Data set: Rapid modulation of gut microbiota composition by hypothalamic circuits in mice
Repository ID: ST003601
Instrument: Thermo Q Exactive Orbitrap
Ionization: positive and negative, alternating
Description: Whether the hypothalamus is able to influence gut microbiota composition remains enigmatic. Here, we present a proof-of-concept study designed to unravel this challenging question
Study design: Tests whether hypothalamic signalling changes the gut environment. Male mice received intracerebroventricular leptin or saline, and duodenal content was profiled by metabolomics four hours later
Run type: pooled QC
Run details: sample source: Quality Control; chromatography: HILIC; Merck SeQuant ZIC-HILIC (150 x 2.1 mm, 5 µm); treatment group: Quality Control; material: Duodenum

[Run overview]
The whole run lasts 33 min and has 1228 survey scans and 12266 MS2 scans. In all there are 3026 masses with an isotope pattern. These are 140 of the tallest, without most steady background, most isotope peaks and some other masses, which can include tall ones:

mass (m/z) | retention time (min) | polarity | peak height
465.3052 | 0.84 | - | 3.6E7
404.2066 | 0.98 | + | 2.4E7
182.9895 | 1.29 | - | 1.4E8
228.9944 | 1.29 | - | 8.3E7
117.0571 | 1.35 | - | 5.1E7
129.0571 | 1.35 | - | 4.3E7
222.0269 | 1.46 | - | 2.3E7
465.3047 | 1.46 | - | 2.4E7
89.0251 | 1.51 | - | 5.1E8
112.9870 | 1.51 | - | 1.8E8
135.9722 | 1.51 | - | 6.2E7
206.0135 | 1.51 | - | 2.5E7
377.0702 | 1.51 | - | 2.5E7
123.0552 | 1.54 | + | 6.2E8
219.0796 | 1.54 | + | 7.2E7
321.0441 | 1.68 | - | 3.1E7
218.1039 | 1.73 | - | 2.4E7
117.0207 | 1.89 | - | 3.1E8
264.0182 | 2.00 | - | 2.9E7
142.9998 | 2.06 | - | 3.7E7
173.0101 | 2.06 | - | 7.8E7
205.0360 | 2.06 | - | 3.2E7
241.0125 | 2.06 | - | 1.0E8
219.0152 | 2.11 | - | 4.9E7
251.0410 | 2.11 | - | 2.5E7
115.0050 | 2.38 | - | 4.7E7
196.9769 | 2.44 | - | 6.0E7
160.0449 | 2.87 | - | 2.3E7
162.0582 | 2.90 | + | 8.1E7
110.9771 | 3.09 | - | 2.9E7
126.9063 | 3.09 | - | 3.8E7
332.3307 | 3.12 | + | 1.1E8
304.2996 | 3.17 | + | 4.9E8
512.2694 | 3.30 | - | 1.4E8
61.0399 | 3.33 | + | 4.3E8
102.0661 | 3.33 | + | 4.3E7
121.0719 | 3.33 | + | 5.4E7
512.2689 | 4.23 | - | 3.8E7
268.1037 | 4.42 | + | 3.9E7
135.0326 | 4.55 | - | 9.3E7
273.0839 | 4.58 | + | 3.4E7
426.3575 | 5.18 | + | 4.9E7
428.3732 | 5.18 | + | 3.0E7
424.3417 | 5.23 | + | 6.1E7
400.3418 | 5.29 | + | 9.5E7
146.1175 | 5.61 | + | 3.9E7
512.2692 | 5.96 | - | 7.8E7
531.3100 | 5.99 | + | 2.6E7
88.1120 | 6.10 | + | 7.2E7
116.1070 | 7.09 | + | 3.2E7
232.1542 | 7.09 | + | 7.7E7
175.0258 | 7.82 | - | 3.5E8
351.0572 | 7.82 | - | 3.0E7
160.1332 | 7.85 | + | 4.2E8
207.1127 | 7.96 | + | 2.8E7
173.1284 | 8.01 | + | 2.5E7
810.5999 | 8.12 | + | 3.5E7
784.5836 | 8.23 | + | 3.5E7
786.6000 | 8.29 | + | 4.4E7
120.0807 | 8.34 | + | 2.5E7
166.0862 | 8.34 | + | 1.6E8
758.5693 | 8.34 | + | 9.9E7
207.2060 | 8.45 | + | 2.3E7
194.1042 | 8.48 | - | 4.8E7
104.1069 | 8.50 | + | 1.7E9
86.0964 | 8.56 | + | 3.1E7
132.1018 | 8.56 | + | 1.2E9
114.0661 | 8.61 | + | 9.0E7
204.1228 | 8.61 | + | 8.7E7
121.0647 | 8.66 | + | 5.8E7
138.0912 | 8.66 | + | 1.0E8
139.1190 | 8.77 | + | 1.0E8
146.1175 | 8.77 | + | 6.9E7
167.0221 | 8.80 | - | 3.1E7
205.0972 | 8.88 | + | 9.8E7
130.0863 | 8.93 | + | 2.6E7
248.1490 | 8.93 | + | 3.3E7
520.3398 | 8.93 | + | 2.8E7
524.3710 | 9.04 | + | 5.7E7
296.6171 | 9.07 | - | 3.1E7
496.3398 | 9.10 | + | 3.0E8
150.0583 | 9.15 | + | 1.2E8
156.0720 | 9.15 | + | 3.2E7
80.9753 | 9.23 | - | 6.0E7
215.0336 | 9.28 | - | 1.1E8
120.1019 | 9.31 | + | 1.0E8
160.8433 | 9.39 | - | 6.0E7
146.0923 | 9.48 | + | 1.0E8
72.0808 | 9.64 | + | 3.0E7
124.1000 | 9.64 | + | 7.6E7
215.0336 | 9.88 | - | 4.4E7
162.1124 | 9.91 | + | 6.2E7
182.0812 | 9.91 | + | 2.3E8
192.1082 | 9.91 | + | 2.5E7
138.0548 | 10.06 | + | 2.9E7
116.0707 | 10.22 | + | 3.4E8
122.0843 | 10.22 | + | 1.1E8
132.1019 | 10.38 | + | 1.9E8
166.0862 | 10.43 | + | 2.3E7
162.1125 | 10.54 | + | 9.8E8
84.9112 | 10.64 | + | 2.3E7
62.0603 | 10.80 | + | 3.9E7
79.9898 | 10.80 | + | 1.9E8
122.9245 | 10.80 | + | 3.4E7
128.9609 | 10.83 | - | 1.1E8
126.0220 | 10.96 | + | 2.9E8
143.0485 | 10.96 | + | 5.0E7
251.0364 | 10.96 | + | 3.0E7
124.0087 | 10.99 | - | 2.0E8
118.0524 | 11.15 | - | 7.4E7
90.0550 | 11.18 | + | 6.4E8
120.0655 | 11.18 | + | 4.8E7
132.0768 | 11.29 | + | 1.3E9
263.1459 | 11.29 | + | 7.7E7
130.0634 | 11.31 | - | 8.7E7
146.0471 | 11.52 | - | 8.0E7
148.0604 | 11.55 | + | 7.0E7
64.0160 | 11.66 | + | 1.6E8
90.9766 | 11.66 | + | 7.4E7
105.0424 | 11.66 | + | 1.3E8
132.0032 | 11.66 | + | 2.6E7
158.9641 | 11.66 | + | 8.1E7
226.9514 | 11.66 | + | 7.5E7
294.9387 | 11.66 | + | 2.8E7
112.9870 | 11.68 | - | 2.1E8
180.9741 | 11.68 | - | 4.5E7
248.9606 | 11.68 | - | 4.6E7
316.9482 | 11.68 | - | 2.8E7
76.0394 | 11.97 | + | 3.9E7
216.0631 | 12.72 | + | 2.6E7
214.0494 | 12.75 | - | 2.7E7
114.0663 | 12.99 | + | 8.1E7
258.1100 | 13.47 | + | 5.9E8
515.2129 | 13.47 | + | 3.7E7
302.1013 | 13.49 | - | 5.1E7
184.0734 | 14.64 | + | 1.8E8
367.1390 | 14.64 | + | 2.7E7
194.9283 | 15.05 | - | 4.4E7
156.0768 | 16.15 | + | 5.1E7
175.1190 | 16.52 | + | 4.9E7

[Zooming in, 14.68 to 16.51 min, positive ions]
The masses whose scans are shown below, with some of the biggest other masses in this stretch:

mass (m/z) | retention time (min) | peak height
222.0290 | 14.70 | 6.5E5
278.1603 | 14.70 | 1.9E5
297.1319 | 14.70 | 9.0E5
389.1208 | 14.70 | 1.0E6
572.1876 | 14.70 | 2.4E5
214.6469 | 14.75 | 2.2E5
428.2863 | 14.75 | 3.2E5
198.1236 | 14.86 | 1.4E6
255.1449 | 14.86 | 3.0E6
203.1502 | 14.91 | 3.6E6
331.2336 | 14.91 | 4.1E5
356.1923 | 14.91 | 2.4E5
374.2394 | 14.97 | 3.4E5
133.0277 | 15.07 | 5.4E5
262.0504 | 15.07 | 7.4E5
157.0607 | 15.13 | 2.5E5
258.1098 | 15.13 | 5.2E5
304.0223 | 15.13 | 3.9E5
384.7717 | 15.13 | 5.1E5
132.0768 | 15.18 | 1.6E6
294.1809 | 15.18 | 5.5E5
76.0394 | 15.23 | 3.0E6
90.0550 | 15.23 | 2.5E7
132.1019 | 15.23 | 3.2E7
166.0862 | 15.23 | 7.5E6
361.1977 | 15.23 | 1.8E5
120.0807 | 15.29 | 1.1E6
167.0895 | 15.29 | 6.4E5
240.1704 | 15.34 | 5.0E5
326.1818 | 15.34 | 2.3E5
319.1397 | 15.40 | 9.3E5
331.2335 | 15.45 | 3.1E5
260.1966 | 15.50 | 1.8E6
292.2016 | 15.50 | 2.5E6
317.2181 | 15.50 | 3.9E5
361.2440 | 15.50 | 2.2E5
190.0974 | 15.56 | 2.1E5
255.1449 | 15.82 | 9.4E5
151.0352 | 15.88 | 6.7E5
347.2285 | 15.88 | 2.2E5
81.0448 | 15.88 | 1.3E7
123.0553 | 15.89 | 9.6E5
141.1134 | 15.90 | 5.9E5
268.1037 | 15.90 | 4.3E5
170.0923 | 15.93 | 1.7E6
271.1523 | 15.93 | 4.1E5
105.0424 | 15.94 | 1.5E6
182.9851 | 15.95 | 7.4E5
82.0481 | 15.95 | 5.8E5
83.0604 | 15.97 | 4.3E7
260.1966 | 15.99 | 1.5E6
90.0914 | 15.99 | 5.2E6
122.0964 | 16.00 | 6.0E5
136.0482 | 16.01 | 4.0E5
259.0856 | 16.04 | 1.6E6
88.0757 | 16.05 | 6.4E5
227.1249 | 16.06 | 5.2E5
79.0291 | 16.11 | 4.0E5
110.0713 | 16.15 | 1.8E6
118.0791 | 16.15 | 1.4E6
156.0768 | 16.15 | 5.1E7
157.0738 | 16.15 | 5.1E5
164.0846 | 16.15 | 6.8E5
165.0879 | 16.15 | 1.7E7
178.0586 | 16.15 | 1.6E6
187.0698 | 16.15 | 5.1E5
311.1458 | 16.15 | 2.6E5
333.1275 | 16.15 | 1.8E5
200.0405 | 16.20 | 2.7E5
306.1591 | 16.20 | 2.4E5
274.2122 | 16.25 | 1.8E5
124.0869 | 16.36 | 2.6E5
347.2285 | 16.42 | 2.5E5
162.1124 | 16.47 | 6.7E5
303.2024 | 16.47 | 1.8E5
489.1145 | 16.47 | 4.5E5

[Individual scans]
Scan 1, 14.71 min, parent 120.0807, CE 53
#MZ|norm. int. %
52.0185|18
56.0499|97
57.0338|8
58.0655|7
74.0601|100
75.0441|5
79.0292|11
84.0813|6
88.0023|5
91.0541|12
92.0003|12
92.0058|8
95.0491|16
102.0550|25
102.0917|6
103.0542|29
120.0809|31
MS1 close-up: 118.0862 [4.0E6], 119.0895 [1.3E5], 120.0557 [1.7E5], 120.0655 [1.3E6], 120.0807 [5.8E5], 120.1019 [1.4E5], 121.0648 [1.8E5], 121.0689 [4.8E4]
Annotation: Composition C8H10N+; not identified further. The spectrum may be mixed.

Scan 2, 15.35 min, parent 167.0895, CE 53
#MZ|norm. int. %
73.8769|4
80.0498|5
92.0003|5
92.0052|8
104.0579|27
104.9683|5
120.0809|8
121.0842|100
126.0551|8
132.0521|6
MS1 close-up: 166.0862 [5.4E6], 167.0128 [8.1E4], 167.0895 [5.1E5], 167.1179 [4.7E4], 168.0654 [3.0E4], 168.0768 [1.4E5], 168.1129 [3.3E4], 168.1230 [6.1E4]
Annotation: Composition C9H12NO2+; not identified further. The selected precursor is its M+1 isotope peak.

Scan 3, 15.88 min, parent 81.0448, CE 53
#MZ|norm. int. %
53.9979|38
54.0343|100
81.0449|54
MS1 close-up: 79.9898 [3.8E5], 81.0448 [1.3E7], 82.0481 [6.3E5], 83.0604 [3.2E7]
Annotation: Likely formula C4H4N2 ([M+H]+, ion C4H5N2+). Confidence 0.77.
Peak formulas, by exact mass:
  54.0343 = C3H4N+ (HCN lost)
  81.0449 = C4H5N2+ precursor
Candidates for C4H4N2 [M+H]+, with the chance of each:
  Pyrimidine, c1cncnc1 (0.35)
  Pyrazine, c1cnccn1 (0.21)
  Pyridazine, c1ccnnc1 (0.06)
  none of these (0.38)

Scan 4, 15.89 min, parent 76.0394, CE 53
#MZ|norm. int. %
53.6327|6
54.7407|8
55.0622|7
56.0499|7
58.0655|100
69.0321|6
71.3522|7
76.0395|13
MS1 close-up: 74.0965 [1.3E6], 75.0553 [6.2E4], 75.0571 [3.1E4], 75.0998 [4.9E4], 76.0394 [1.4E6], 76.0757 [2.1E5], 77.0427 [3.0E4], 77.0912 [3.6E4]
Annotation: Best ion formula, uncertain: C2H6NO2+. Some main peaks are unassigned, so the spectrum may be mixed.

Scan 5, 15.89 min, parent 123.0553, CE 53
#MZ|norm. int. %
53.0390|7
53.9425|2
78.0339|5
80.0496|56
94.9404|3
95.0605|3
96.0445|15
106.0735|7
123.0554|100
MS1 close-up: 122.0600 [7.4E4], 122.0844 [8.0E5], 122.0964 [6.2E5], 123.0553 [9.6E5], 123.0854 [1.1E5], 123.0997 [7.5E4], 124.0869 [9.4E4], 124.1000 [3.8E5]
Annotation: Tentatively Nicotinamide, NC(=O)c1cccnc1 (C6H6N2O, [M+H]+). Confidence 0.63.
Peak formulas, by exact mass:
  53.0390 = C4H5+ (C2H2N2O lost)
  78.0339 = C5H4N+ (CH3NO lost)
  80.0496 = C5H6N+ (HNCO lost)
  95.0605 = C5H7N2+ (CO lost)
  96.0445 = C5H6NO+ (HCN lost)
  123.0554 = C6H7N2O+ precursor
Candidates for C6H6N2O [M+H]+, with the chance of each:
  Nicotinamide, NC(=O)c1cccnc1 (0.63)
  none of these (0.37)

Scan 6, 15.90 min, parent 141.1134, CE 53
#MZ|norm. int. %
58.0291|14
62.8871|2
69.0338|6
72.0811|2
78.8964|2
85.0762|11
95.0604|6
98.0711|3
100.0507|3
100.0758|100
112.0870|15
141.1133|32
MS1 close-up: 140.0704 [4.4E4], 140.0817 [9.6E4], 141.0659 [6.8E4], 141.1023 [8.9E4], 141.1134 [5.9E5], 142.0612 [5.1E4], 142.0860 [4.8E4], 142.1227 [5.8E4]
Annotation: Composition C6H13N4+; not identified further.

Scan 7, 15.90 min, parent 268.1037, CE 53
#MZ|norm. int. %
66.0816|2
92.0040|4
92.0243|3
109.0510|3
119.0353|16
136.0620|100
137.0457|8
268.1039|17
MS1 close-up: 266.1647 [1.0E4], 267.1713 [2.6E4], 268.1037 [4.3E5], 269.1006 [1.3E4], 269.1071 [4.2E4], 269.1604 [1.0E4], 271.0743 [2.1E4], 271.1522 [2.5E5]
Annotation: Likely Adenosine, Nc1ncnc2c1ncn2C1OC(CO)C(O)C1O (C10H13N5O4, [M+H]+). Confidence 0.84.
Peak formulas, by exact mass:
  119.0353 = C5H3N4+
  136.0620 = C5H6N5+ protonated adenine
  137.0457 = C5H5N4O+
  268.1039 = C10H14N5O4+ precursor
Candidates for C10H13N5O4 [M+H]+, with the chance of each:
  Adenosine, Nc1ncnc2c1ncn2C1OC(CO)C(O)C1O (0.84)
  none of these (0.16)

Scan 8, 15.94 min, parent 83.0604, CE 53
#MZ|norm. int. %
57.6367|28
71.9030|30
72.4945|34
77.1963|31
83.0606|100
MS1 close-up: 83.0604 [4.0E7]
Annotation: Composition C4H7N2+; not identified further. This scan alone may not settle the call. Some main peaks are unassigned, so the spectrum may be mixed.

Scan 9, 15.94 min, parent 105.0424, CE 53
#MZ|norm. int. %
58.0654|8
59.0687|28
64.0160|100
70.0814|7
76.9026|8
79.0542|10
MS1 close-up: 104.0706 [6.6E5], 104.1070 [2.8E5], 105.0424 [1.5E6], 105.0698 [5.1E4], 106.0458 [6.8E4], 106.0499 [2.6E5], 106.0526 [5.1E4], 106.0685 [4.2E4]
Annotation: Best ion formula, uncertain: C4H6N2Na+. This ion alone may not settle the call. Confidence 0.87.
Peak formulas, by exact mass:
  64.0160 = C2H3NNa+ (C2H3N lost)

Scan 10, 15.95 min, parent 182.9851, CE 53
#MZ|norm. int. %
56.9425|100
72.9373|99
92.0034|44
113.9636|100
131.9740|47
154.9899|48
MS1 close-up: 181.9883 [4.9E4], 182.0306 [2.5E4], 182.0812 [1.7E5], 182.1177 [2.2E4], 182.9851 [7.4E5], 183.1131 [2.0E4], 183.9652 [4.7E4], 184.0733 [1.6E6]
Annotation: Reads as inorganic or metal-containing ion. Confidence 0.80.

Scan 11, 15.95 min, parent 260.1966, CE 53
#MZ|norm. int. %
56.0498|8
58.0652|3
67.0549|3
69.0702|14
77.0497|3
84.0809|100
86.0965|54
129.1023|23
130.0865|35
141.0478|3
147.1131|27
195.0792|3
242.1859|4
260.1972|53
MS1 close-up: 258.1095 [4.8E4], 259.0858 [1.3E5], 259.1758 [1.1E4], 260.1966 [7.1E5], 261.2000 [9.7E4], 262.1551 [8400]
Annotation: [M+H]+ of C12H25N3O3; a weak lead is H-Lys-Leu-OH, CC(C)CC(NC(=O)C(N)CCCCN)C(=O)O or something close to it. Confidence 0.55.
Peak formulas, by exact mass:
  56.0498 = C3H6N+
  69.0702 = C5H9+
  84.0809 = C5H10N+
  86.0965 = C5H12N+
  129.1023 = C6H13N2O+
  130.0865 = C6H12NO2+
  147.1131 = C6H15N2O2+
  242.1859 = C12H24N3O2+ (H2O lost)
  260.1972 = C12H26N3O3+ precursor

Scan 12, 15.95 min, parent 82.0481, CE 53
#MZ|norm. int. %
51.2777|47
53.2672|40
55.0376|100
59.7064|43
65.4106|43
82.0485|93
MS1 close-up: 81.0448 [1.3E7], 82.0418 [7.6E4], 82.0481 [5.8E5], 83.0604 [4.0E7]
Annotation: Composition C4H5N2+; not identified further. The selected precursor is its M+1 isotope peak.

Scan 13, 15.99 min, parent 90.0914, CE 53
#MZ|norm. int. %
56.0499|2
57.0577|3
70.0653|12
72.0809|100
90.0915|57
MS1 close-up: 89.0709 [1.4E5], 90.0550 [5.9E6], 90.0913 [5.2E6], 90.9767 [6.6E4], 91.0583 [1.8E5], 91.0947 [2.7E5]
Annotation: Likely Dimethylethanolamine, CN(C)CCO (C4H11NO, [M+H]+). Confidence 0.77. Likely class: Organonitrogen compounds. The spectrum may be mixed.
Peak formulas, by exact mass:
  72.0809 = C4H10N+ (H2O lost)
  90.0915 = C4H12NO+ precursor
Candidates for C4H11NO [M+H]+, with the chance of each:
  Dimethylethanolamine, CN(C)CCO (0.77)
  none of these (0.23)

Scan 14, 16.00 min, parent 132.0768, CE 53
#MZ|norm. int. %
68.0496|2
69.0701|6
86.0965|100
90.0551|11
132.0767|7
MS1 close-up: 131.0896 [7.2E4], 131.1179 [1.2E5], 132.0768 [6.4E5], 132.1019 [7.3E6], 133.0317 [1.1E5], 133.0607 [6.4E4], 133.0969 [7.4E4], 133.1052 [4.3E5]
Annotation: Composition C4H10N3O2+; not identified further. Some main peaks are unassigned, so the spectrum may be mixed. The spectrum may be mixed.

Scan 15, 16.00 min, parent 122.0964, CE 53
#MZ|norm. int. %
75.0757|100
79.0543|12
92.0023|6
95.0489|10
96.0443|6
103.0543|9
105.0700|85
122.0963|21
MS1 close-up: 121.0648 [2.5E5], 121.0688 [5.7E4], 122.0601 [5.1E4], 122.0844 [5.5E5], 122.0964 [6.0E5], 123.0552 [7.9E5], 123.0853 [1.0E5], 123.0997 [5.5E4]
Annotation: Composition C8H12N+; not identified further. The spectrum may be mixed.

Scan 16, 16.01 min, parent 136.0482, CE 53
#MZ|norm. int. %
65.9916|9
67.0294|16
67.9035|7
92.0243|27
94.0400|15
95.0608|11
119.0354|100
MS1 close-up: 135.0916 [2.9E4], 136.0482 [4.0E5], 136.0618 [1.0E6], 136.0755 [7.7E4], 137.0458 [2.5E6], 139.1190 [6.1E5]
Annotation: Composition C4H7N3NaO+; not identified further. This ion alone may not settle the call. The spectrum may be mixed.

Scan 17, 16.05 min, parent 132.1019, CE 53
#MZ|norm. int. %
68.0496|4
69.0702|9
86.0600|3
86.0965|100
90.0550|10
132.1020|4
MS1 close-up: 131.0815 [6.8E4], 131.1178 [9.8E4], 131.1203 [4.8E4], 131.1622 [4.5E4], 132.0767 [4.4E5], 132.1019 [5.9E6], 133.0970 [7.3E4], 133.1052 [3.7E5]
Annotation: [M+H]+ of C6H13NO2; a weak lead is Leucine, CC(C)CC(N)C(=O)O or something close to it. Confidence 0.55.
Peak formulas, by exact mass:
  69.0702 = C5H9+ (CH5NO2 lost)
  86.0965 = C5H12N+ (CH2O2 lost)
  90.0550 = C3H8NO2+ (C3H6 lost)
  132.1020 = C6H14NO2+ precursor

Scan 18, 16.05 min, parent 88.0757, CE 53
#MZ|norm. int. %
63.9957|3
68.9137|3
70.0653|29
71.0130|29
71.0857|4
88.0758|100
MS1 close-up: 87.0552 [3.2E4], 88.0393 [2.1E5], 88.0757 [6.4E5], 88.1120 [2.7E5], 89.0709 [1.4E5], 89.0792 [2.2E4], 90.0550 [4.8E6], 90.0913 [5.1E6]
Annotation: Likely formula C4H9NO ([M+H]+, ion C4H10NO+).

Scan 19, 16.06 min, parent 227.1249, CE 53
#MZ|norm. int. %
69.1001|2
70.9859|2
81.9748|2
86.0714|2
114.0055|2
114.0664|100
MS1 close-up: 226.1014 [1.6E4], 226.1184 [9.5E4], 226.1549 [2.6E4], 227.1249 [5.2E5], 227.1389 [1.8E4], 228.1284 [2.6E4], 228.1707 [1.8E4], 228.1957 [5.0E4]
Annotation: Composition C8H15N6O2+; not identified further. This scan alone may not settle the call. Confidence 0.96.
Peak formulas, by exact mass:
  114.0664 = C4H8N3O+

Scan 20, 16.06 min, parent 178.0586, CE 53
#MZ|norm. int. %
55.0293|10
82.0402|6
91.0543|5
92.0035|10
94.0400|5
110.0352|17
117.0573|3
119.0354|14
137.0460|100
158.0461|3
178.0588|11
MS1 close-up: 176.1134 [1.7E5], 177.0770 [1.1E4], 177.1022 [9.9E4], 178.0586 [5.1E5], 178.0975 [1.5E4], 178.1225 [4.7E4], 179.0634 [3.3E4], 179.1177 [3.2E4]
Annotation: Composition C6H9N3NaO2+; not identified further. This ion alone may not settle the call.

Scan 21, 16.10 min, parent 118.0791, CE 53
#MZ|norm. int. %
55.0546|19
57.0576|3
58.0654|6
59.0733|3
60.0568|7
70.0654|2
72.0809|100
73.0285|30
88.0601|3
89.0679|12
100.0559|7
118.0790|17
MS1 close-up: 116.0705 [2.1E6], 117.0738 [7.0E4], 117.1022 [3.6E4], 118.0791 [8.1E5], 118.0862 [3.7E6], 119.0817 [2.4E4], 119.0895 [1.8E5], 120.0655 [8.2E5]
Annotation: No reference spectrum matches. No confident formula. The spectrum may be mixed.

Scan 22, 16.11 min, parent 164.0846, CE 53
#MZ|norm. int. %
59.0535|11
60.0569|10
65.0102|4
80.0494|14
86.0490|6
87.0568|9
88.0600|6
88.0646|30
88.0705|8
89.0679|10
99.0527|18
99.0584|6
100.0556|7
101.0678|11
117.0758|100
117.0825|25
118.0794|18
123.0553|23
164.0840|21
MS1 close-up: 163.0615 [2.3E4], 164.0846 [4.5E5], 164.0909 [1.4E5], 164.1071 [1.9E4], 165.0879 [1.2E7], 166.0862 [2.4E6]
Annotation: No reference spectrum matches. No confident formula.

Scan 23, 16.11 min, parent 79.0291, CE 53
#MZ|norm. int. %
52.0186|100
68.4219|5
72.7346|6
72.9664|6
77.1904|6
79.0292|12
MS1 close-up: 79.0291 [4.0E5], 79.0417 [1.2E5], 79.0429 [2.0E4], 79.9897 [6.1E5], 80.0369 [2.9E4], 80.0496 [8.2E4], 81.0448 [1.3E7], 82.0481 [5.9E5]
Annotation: Likely formula C4H2N2 ([M+H]+, ion C4H3N2+). Confidence 0.86.
Peak formulas, by exact mass:
  52.0186 = C3H2N+ (HCN lost)
  79.0292 = C4H3N2+ precursor

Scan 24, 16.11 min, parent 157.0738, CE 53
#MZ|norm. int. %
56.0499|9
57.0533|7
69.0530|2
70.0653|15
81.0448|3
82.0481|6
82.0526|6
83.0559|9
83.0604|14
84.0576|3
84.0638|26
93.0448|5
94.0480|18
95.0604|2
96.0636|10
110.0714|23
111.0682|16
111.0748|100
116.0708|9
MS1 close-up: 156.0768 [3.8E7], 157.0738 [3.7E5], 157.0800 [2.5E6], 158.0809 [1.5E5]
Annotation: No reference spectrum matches. No confident formula. Low-mass fragments fit 116.0708 C5H10NO2+, 110.0714 C5H8N3+, 93.0448 C5H5N2+, 83.0604 C4H7N2+, 56.0499 C3H6N+. The spectrum may be mixed.

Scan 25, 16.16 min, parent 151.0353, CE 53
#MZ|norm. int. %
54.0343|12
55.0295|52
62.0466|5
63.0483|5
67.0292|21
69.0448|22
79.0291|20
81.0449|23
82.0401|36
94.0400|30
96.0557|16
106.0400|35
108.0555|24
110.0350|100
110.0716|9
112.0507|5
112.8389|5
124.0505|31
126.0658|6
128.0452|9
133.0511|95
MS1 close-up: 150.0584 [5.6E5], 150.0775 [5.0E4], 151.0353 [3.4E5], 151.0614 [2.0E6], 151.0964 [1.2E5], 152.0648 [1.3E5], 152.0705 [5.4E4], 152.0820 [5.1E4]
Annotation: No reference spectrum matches. No confident formula. Low-mass fragments fit 112.0507 C4H6N3O+, 96.0557 C4H6N3+, 82.0401 C3H4N3+, 81.0449 C4H5N2+. The spectrum may be mixed.

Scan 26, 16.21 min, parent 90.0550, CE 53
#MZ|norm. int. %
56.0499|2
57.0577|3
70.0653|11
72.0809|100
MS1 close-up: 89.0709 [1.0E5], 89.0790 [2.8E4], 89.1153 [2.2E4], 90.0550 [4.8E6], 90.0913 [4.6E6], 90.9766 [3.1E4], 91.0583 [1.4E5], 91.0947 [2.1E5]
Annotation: Composition C3H8NO2+; not identified further. Some main peaks are unassigned, so the spectrum may be mixed.

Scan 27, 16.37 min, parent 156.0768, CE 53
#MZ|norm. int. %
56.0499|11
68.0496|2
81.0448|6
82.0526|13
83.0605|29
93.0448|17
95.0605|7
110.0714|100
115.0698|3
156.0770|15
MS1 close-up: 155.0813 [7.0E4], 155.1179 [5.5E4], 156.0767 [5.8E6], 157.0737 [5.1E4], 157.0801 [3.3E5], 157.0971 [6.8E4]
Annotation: This mass peaks at the same time as that of scan 20, and the two masses fit one molecule, C6H9N3O2, as [M+Na]+ there and [M+H]+ here. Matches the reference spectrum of histidine. Formula C6H9N3O2, ion [M+H]+, structure NC(Cc1c[nH]cn1)C(=O)O.
Peak formulas, by exact mass:
  56.0499 = C3H6N+
  68.0496 = C4H6N+ (C2H4N2O2 lost)
  81.0448 = C4H5N2+ (C2H5NO2 lost)
  83.0605 = C4H7N2+ (C2H3NO2 lost)
  93.0448 = C5H5N2+ (CH5NO2 lost)
  95.0605 = C5H7N2+ (CH3NO2 lost)
  110.0714 = C5H8N3+ histidine immonium
  156.0770 = C6H10N3O2+ precursor

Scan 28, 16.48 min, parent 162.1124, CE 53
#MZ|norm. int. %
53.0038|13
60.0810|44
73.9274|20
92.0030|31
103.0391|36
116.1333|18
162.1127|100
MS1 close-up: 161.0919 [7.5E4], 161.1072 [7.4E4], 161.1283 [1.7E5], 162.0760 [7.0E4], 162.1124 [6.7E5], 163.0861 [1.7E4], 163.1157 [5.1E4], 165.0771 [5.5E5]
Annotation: Composition C7H16NO3+; not identified further.

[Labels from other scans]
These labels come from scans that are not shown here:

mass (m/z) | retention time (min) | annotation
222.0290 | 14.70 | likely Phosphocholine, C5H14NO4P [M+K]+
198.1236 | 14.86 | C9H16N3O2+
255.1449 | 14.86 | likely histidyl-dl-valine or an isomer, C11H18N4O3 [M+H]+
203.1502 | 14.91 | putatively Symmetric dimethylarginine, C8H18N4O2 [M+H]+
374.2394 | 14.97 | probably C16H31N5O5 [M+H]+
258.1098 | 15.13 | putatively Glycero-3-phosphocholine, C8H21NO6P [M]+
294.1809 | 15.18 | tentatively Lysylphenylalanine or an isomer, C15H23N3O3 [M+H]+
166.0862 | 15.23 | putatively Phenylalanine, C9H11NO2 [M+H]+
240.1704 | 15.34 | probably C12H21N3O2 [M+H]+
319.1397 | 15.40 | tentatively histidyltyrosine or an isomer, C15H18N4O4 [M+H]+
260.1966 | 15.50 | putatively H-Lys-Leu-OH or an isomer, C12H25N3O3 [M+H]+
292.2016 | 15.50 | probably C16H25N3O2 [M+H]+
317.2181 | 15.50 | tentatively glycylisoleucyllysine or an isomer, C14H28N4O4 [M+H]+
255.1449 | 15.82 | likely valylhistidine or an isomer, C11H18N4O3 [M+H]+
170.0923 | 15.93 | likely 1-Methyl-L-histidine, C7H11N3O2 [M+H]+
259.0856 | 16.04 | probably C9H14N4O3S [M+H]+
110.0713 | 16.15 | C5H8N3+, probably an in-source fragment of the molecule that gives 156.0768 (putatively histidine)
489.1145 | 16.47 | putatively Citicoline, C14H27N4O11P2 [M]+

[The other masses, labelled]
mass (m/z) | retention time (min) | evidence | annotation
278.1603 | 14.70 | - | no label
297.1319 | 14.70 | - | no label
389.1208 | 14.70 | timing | probably [2M+Na]+ of the molecule that gives 222.0290 (likely Phosphocholine)
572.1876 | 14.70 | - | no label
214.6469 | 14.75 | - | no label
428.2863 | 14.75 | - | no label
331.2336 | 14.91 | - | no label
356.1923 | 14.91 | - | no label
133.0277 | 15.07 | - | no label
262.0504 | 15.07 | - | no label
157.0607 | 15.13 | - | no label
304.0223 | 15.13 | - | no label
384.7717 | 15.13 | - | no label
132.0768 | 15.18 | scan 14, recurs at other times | probably C4H10N3O2+ (the spectrum may be mixed) (perhaps background, or a peak's tail)
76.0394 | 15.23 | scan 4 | tentatively C2H6NO2+ (the spectrum may be mixed)
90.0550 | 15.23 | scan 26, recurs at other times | probably C3H8NO2+ (the spectrum may be mixed) (perhaps background, or a peak's tail)
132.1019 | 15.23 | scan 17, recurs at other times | tentatively Leucine or an isomer, C6H13NO2 [M+H]+ (perhaps background, or a peak's tail)
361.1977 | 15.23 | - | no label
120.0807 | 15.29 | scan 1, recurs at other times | probably C8H10N+ (the spectrum may be mixed) (perhaps background, or a peak's tail)
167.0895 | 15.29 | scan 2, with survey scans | probably an isotope peak of 166.0862
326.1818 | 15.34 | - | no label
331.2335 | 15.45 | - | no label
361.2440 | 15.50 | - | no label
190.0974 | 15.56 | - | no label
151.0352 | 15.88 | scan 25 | no label
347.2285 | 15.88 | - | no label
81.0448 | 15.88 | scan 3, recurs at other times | probably C4H4N2 [M+H]+ (perhaps background, or a peak's tail)
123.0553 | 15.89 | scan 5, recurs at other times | tentatively Nicotinamide, C6H6N2O [M+H]+ (perhaps background, or a peak's tail)
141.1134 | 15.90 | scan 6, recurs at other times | probably C6H13N4+ (perhaps background, or a peak's tail)
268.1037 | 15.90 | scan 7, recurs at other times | likely Adenosine, C10H13N5O4 [M+H]+ (perhaps background, or a peak's tail)
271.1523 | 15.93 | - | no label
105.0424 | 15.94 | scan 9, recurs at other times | tentatively C4H6N2Na+ (perhaps background, or a peak's tail)
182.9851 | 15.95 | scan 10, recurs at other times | probably an inorganic or metal-containing ion (perhaps background, or a peak's tail)
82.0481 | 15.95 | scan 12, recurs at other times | perhaps an isotope peak of C4H5N2+ (perhaps background, or a peak's tail)
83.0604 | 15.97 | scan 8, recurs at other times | probably C4H7N2+ (the spectrum may be mixed) (perhaps background, or a peak's tail)
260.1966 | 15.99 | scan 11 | tentatively H-Lys-Leu-OH or an isomer, C12H25N3O3 [M+H]+
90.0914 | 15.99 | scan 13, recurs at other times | likely Dimethylethanolamine, C4H11NO [M+H]+ (the spectrum may be mixed) (perhaps background, or a peak's tail)
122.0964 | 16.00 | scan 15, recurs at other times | probably C8H12N+ (the spectrum may be mixed) (perhaps background, or a peak's tail)
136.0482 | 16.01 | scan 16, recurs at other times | probably C4H7N3NaO+ (the spectrum may be mixed) (perhaps background, or a peak's tail)
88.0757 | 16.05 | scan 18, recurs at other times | probably C4H9NO [M+H]+ (perhaps background, or a peak's tail)
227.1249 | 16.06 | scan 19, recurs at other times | probably C8H15N6O2+ (perhaps background, or a peak's tail)
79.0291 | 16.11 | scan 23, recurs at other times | probably C4H2N2 [M+H]+ (perhaps background, or a peak's tail)
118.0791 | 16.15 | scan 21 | no label
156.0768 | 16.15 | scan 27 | putatively histidine, C6H9N3O2 [M+H]+
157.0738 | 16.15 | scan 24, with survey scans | probably an isotope peak of 156.0768
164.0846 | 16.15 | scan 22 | no label
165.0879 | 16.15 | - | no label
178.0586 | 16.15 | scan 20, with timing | probably [M+Na]+ of the molecule that gives 156.0768 (putatively histidine)
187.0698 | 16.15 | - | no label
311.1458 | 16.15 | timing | probably [2M+H]+ of the molecule that gives 156.0768 (putatively histidine)
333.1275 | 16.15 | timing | probably [2M+Na]+ of the molecule that gives 156.0768 (putatively histidine)
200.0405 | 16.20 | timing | probably [M+2Na-H]+ of the molecule that gives 156.0768 (putatively histidine)
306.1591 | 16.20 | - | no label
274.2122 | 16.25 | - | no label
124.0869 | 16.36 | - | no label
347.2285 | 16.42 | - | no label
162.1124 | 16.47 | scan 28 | probably C7H16NO3+
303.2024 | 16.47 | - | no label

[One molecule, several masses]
- At 14.70 min, 2 masses probably come from one molecule, likely Phosphocholine (C5H14NO4P): 222.0290 [M+K]+ and 389.1208 [2M+Na]+.
- At 16.15 min, 6 masses probably come from one molecule, putatively histidine (C6H9N3O2): 156.0768 [M+H]+, 178.0586 [M+Na]+, 200.0405 [M+2Na-H]+, 311.1458 [2M+H]+, 333.1275 [2M+Na]+ and 110.0713 fragment.